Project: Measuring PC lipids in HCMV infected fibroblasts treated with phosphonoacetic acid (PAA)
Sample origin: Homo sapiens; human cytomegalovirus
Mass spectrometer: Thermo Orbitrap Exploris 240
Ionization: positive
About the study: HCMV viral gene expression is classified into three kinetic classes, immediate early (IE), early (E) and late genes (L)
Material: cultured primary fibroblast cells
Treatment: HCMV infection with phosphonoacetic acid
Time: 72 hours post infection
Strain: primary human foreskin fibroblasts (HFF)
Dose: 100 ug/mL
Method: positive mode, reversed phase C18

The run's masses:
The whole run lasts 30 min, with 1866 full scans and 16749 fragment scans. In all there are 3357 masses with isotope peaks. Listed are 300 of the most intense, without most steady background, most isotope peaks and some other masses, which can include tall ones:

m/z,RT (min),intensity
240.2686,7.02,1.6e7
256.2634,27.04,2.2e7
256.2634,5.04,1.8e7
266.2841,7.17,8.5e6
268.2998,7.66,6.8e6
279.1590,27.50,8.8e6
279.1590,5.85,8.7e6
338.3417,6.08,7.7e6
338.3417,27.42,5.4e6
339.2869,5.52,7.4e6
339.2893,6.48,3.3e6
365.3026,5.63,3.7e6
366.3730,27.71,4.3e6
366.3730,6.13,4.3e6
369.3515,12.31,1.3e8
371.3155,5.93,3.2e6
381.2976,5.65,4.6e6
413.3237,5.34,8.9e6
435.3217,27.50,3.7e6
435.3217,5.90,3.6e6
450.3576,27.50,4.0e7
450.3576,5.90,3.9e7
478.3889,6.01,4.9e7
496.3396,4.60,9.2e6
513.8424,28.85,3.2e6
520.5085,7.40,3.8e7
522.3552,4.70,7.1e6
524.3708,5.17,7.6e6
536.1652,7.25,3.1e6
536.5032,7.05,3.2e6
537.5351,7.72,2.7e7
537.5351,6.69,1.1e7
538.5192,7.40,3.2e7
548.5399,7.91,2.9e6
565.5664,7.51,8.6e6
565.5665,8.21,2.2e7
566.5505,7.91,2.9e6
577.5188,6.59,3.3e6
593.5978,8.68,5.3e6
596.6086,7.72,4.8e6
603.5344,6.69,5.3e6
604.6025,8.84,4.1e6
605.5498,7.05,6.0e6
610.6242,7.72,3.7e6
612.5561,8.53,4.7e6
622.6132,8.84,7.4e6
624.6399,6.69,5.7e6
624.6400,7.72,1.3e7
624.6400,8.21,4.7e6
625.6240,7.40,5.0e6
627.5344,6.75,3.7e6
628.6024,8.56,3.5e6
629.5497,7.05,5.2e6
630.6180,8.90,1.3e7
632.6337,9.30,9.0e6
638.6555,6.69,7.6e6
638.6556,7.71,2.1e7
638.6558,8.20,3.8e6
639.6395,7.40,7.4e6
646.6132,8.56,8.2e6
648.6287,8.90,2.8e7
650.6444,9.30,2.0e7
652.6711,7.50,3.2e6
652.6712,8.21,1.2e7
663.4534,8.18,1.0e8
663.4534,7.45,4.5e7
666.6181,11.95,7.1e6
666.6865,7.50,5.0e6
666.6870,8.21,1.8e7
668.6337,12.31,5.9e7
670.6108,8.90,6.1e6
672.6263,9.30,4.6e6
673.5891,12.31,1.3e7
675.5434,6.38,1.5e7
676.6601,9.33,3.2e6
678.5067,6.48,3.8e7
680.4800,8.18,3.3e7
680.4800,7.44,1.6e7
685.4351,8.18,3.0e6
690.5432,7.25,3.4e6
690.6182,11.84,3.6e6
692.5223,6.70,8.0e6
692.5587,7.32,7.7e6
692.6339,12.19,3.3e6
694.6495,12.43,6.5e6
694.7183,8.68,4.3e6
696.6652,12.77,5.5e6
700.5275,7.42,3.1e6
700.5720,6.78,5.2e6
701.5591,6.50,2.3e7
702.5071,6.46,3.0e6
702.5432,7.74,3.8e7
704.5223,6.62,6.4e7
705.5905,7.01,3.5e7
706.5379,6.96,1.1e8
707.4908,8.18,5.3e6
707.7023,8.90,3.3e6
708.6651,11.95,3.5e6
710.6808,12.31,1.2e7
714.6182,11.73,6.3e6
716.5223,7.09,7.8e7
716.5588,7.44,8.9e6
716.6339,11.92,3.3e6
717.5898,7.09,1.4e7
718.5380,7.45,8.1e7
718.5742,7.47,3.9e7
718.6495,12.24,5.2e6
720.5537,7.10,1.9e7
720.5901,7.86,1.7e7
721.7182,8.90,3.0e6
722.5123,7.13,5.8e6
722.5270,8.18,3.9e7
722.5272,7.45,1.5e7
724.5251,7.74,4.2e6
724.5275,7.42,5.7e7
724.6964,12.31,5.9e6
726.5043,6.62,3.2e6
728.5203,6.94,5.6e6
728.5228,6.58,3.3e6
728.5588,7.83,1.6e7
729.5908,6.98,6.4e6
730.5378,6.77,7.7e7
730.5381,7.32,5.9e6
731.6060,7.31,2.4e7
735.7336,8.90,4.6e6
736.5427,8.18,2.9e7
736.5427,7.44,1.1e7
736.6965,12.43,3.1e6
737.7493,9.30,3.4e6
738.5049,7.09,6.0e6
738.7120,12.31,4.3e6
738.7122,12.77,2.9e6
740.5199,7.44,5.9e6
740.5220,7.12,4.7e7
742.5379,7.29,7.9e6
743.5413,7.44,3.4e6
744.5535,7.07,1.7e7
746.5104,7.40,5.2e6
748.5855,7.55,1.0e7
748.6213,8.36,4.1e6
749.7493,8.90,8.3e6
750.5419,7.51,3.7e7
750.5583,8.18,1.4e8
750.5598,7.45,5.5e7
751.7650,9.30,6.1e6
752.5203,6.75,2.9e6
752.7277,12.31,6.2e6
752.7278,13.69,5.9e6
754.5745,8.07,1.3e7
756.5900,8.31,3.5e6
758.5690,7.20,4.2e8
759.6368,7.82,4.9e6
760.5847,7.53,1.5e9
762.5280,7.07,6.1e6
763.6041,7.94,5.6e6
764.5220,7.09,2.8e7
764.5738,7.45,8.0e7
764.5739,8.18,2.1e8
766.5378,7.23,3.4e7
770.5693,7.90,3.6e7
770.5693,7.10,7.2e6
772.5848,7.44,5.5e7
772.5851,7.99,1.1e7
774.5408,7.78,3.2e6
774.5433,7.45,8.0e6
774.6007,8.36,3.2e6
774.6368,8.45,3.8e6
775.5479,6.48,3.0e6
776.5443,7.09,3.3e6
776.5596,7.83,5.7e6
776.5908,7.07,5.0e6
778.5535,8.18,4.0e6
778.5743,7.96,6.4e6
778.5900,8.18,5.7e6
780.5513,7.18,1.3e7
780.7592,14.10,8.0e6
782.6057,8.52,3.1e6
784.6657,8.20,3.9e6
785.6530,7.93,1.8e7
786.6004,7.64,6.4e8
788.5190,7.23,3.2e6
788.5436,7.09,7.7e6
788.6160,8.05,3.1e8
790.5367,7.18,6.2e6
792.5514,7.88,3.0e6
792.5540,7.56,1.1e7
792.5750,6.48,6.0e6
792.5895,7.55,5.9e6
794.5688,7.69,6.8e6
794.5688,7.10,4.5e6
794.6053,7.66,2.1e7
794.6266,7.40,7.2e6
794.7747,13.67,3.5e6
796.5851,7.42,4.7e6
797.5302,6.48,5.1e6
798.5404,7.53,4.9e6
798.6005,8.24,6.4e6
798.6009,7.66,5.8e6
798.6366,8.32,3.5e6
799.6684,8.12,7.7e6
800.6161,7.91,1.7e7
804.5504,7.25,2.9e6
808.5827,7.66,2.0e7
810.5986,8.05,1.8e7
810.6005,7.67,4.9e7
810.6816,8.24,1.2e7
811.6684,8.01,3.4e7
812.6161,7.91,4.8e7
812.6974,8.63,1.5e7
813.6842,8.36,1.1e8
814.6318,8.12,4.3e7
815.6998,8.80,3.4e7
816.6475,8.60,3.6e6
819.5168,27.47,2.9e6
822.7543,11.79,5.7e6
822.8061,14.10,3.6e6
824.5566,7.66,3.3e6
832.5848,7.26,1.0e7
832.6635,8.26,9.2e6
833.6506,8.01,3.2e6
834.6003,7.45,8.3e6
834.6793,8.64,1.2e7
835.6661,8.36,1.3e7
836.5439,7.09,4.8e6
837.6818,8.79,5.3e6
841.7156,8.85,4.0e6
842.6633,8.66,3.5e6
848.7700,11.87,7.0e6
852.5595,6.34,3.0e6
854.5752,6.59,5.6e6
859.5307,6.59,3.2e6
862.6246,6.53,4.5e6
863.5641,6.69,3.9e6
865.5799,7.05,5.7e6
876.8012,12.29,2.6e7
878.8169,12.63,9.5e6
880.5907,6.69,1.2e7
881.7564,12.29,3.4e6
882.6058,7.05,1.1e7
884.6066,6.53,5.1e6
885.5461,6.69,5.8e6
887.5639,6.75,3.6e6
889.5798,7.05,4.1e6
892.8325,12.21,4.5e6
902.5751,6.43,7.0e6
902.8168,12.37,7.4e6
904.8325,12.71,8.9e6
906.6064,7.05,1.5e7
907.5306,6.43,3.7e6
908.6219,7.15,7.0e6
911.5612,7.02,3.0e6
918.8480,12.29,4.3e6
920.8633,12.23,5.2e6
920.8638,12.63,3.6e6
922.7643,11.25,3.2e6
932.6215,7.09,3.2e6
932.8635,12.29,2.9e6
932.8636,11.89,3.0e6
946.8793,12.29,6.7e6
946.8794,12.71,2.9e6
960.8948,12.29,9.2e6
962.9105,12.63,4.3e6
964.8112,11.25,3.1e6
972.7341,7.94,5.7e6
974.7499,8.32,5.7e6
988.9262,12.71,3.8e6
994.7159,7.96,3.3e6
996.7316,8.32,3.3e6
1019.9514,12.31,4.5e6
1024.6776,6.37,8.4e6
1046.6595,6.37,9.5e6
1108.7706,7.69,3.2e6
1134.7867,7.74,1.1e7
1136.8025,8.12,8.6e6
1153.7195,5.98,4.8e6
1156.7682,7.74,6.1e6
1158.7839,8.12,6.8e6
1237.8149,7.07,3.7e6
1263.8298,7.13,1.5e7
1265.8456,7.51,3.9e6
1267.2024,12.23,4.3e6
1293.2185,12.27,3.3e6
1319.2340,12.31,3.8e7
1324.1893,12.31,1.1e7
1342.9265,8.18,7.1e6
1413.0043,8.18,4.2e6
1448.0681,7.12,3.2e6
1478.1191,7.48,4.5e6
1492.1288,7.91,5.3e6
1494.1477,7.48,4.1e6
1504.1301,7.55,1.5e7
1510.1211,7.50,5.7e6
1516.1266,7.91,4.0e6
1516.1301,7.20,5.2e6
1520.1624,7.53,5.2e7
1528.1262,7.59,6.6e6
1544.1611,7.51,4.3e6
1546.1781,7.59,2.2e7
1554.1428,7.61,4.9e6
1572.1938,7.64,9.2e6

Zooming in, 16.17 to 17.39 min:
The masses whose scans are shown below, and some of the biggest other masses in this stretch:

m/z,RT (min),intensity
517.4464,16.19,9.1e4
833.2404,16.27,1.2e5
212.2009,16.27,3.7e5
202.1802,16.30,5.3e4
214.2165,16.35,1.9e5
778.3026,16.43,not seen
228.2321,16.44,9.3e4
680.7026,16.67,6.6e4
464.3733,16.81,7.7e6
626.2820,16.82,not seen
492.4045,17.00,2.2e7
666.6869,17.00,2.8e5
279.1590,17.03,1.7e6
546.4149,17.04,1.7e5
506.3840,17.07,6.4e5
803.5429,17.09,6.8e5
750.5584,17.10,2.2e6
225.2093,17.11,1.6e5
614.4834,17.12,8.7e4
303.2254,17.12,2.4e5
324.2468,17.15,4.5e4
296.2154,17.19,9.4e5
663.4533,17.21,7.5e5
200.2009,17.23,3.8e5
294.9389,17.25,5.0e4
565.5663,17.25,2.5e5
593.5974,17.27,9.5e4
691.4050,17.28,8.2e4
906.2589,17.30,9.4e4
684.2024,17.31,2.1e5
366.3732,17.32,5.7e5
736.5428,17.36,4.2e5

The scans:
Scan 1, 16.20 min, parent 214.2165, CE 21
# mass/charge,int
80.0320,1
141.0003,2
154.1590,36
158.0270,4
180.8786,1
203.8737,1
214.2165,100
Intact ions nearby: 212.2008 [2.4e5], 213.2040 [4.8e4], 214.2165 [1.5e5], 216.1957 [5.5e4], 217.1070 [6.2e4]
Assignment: C13H28NO+; most likely C13H27NO as [M+H]+. No structure assigned.
Peak assignments:
154.1590 C10H20N+ (loss of C3H8O)
214.2165 C13H28NO+ precursor

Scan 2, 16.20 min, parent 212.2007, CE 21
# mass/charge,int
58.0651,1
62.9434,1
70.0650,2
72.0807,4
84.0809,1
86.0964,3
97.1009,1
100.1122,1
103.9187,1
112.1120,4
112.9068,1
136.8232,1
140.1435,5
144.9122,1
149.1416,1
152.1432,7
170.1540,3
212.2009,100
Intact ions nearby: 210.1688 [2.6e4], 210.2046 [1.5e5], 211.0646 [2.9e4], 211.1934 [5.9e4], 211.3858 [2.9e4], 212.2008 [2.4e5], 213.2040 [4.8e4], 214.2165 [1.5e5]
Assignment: Ion formula C13H26NO+; adduct and structure open.
Peak assignments:
58.0651 C3H8N+ (loss of C10H18O)
70.0650 C4H8N+ (loss of C9H18O)
72.0807 C4H10N+ (loss of C9H16O)
84.0809 C5H10N+ (loss of C8H16O)
86.0964 C5H12N+ (loss of C8H14O)
97.1009 C7H13+ (loss of C6H13NO)
100.1122 C6H14N+ (loss of C7H12O)
112.1120 C7H14N+ (loss of C6H12O)
140.1435 C9H18N+ (loss of C4H8O)
152.1432 C10H18N+ (loss of C3H8O)
170.1540 C10H20NO+ (loss of C3H6)
212.2009 C13H26NO+ precursor

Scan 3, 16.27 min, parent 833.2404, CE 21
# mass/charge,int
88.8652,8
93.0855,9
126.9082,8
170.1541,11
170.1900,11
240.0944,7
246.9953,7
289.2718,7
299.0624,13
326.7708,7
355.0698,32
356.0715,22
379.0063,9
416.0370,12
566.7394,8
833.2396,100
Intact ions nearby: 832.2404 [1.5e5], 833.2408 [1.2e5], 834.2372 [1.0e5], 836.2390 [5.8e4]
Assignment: Not annotated.

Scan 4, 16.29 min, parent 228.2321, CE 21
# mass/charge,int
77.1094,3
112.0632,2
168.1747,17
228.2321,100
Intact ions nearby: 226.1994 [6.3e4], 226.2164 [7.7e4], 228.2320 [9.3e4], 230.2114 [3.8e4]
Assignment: Ion formula C14H30NO+; adduct and structure open.
Peak assignments:
168.1747 C11H22N+ (loss of C3H8O)
228.2321 C14H30NO+ precursor

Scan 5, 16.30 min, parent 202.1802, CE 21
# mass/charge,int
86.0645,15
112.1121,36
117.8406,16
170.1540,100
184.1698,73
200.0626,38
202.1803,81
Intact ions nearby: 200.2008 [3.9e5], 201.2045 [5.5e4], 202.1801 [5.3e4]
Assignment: C11H24NO2+; most likely C11H23NO2 as [M+H]+. No structure assigned.
Possible structures for C11H23NO2 [M+H]+ (probability):
11-aminoundecanoicacid, NCCCCCCCCCCC(=O)O (0.11)
none of these (0.89)
Peak assignments:
112.1121 C7H14N+ (loss of C4H10O2)
170.1540 C10H20NO+ (loss of CH4O)
184.1698 C11H22NO+ (loss of H2O)
202.1803 C11H24NO2+ precursor

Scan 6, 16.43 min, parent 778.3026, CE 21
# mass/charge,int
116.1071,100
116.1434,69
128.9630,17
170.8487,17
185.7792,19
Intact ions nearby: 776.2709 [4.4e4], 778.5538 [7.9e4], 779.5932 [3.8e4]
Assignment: No confident match or formula.

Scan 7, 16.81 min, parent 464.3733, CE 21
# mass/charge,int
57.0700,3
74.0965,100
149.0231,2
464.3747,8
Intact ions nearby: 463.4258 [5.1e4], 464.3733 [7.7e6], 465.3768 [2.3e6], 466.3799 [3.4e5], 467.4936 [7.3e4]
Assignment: Tentative composition C28H50NO4+.
Peak assignments:
74.0965 C4H12N+
464.3747 C28H50NO4+ precursor

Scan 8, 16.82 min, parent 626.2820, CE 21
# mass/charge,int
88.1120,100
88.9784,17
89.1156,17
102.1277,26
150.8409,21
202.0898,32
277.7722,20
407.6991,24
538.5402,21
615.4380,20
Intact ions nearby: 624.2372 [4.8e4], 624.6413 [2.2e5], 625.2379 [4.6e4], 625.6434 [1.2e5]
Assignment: Not annotated.

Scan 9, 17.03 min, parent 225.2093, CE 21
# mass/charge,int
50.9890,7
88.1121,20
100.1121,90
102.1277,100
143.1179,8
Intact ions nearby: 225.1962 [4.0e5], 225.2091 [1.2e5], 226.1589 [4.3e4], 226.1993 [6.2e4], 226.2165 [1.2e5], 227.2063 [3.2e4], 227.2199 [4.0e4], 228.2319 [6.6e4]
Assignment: No annotation. The spectrum may be mixed.

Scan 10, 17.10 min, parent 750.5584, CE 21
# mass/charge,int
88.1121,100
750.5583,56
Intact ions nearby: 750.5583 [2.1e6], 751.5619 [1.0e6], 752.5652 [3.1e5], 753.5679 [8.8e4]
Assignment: Candidate ion formulas, none certain: C47H77NO4P+ 0.39.

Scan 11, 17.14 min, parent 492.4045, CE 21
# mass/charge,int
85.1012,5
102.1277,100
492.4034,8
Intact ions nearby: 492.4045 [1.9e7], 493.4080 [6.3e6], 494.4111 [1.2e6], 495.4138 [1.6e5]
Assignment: Tentative composition C30H54NO4+.
Peak assignments:
85.1012 C6H13+
102.1277 C6H16N+
492.4034 C30H54NO4+ precursor

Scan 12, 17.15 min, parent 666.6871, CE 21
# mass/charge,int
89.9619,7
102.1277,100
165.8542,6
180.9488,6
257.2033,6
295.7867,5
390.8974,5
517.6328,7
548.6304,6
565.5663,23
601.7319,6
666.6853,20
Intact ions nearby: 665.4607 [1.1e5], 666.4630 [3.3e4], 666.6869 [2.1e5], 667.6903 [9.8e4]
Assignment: Reads as inorganic or metal-containing ion.

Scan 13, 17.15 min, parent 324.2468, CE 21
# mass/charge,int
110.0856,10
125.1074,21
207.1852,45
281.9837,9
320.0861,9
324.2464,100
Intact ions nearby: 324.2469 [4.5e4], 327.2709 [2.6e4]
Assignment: Candidate ion formulas, none certain: C18H34N3S+ 0.37.

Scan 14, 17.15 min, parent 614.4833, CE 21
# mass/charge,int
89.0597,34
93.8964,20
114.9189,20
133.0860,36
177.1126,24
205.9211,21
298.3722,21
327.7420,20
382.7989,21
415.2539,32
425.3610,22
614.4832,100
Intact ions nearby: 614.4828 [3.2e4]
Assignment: Tentative composition C31H68NO10+.

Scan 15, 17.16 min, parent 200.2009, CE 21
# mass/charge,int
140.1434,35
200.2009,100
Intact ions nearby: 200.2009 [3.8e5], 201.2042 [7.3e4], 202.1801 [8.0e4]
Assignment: C12H26NO+; most likely C12H25NO as [M+H]+. No structure assigned.
Peak assignments:
140.1434 C9H18N+ (loss of C3H8O)
200.2009 C12H26NO+ precursor

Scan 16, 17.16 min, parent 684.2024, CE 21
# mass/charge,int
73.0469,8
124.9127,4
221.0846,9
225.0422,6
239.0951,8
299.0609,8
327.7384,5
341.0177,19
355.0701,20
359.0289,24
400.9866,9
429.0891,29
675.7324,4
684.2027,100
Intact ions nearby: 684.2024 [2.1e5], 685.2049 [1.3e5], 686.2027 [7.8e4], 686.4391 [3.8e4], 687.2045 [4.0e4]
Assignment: Reads as siloxane background ion.

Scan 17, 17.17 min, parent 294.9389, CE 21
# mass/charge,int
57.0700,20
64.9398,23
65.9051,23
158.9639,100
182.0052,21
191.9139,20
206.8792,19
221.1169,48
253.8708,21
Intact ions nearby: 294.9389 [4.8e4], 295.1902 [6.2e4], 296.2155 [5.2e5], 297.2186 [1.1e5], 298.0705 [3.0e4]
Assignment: Reads as salt cluster ion. The spectrum may be mixed.

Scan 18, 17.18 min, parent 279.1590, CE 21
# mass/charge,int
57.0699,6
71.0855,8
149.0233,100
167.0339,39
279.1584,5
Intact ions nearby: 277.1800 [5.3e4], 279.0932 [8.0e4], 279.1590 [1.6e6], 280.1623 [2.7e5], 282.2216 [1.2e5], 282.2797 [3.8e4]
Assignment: [M+H]+ of C16H22O4; best candidate, uncertain: MEHP, CCCCC(CC)COC(=O)c1ccccc1C(=O)O. Class: Benzene and substituted derivatives.
Possible structures for C16H22O4 [M+H]+ (probability):
MEHP, CCCCC(CC)COC(=O)c1ccccc1C(=O)O (0.67)
Octyl hydrogen phthalate, CCCCCCCCOC(=O)c1ccccc1C(=O)O (0.04)
none of these (0.29)
Peak assignments:
57.0699 C4H9+
71.0855 C5H11+
149.0233 C8H5O3+ (loss of C8H18O)
167.0339 C8H7O4+ (loss of C8H16)
279.1584 C16H23O4+ precursor

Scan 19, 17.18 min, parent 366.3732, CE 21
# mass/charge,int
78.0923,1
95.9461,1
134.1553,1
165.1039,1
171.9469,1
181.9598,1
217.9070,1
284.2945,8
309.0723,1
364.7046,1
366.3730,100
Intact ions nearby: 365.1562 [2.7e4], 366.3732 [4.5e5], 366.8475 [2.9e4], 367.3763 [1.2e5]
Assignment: Ion formula C24H48NO+; adduct and structure open. A better scan would help confirm this.
Peak assignments:
284.2945 C18H38NO+ (loss of C6H10)
366.3730 C24H48NO+ precursor

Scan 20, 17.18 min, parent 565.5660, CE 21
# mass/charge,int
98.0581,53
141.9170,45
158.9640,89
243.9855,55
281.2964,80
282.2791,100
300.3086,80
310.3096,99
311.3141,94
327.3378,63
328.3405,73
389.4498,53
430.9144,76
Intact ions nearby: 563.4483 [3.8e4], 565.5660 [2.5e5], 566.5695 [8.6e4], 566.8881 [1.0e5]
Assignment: Ion formula C36H73N2O2+; adduct and structure open. A better scan would help confirm this. Some main peaks are unassigned, so the spectrum may be mixed.

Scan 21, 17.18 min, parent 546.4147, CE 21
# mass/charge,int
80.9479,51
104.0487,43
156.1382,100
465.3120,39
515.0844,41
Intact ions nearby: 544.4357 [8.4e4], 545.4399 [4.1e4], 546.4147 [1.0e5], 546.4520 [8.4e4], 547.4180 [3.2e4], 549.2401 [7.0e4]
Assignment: Tentative composition C33H56NO5+. A better scan would help confirm this.
Peak assignments:
104.0487 C7H6N+
156.1382 C9H18NO+

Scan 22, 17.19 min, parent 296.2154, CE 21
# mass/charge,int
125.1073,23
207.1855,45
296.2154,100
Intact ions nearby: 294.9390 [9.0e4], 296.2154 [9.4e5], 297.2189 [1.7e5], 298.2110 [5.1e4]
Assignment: Candidate ion formulas, none certain: C16H30N3S+ 0.89. The first would be C16H29N3S as [M+H]+. Assuming C16H30N3S+: fragments: 207.1855 C13H23N2+, 125.1073 C7H13N2+.

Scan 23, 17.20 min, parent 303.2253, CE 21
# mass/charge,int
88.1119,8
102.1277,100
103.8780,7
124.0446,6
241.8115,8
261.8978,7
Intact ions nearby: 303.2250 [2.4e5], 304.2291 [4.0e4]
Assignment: Not annotated.

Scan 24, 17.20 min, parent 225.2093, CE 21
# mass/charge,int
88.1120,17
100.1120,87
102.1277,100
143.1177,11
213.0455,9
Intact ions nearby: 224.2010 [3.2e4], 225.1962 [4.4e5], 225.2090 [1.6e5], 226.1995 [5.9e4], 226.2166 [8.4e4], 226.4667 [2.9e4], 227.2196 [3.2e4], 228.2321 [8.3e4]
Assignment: Not annotated. The spectrum may be mixed.

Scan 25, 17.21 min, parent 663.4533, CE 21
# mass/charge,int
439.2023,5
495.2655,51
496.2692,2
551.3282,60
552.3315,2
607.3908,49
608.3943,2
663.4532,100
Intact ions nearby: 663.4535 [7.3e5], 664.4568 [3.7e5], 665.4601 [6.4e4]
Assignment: Likely Tris(2,4-di-tert-butylphenyl)phosphate, CC(C)(C)c1ccc(OP(=O)(Oc2ccc(C(C)(C)C)cc2C(C)(C)C)Oc2ccc(C(C)(C)C)cc2C(C)(C)C)c(C(C)(C)C)c1 (C42H63O4P, [M+H]+).
Possible structures for C42H63O4P [M+H]+ (probability):
Tris(2,4-di-tert-butylphenyl)phosphate, CC(C)(C)c1ccc(OP(=O)(Oc2ccc(C(C)(C)C)cc2C(C)(C)C)Oc2ccc(C(C)(C)C)cc2C(C)(C)C)c(C(C)(C)C)c1 (0.81)
none of these (0.19)
Peak assignments:
439.2023 C26H32O4P+
495.2655 C30H40O4P+ (loss of C12H24)
551.3282 C34H48O4P+ (loss of C8H16)
607.3908 C38H56O4P+ (loss of C4H8)
663.4532 C42H64O4P+ precursor

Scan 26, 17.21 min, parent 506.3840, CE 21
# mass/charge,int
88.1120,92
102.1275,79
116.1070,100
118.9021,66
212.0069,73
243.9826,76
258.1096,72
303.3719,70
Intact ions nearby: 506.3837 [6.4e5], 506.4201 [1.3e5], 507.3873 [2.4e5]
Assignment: C30H52NO5+; most likely C30H51NO5 as [M+H]+. No structure assigned.

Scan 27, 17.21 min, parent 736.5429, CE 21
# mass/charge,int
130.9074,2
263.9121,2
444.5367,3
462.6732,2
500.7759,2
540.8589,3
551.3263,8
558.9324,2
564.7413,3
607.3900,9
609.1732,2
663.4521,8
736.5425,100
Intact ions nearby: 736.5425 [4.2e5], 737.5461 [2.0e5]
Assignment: Tentative composition C51H71NNaO+. A better scan would help confirm this.

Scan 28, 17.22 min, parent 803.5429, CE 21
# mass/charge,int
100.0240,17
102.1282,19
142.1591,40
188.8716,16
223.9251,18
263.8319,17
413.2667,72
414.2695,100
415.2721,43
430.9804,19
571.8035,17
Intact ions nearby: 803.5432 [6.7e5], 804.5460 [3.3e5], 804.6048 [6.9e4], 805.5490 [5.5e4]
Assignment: Tentative composition C48H76NaO8+. Some main peaks are unassigned, so the spectrum may be mixed.

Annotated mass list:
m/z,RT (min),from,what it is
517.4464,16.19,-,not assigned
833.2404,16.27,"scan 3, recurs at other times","not assigned (perhaps background, or a peak's tail)"
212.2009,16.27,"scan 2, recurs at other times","C13H26NO+ (perhaps background, or a peak's tail)"
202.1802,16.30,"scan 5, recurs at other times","probably C11H23NO2 [M+H]+ (perhaps background, or a peak's tail)"
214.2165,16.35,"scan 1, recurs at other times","probably C13H27NO [M+H]+ (perhaps background, or a peak's tail)"
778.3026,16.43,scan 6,not assigned
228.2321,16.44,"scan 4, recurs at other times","C14H30NO+ (perhaps background, or a peak's tail)"
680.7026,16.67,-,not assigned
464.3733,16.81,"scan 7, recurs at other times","tentatively C28H50NO4+ (perhaps background, or a peak's tail)"
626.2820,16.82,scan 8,not assigned
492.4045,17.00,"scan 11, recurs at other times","tentatively C30H54NO4+ (perhaps background, or a peak's tail)"
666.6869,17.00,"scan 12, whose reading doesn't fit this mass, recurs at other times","not assigned (perhaps background, or a peak's tail)"
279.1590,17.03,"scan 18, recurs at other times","tentatively MEHP, C16H22O4 [M+H]+, usually a lab contaminant (perhaps background, or a peak's tail)"
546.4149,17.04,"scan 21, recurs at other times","tentatively C33H56NO5+ (perhaps background, or a peak's tail)"
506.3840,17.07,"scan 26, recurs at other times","probably C30H51NO5 [M+H]+ (perhaps background, or a peak's tail)"
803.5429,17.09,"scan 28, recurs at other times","tentatively C48H76NaO8+ (the spectrum may be mixed) (perhaps background, or a peak's tail)"
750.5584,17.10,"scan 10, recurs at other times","not assigned (perhaps background, or a peak's tail)"
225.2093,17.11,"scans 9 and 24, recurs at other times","not assigned (perhaps background, or a peak's tail)"
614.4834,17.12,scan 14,tentatively C31H68NO10+
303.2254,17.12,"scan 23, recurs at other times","not assigned (perhaps background, or a peak's tail)"
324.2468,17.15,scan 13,not assigned
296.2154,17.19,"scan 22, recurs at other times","not assigned (perhaps background, or a peak's tail)"
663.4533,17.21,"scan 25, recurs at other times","likely Tris(2,4-di-tert-butylphenyl)phosphate, C42H63O4P [M+H]+, usually a lab contaminant (perhaps background, or a peak's tail)"
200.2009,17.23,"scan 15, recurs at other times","probably C12H25NO [M+H]+ (perhaps background, or a peak's tail)"
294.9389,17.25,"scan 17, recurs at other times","probably a salt cluster ion (perhaps background, or a peak's tail)"
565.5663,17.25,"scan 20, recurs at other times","probably C36H73N2O2+ (the spectrum may be mixed) (perhaps background, or a peak's tail)"
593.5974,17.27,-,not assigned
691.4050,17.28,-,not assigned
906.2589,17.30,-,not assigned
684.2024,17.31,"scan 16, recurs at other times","probably a siloxane background ion (perhaps background, or a peak's tail)"
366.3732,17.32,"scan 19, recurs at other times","probably C24H48NO+ (perhaps background, or a peak's tail)"
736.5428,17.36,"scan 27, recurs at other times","tentatively C51H71NNaO+ (perhaps background, or a peak's tail)"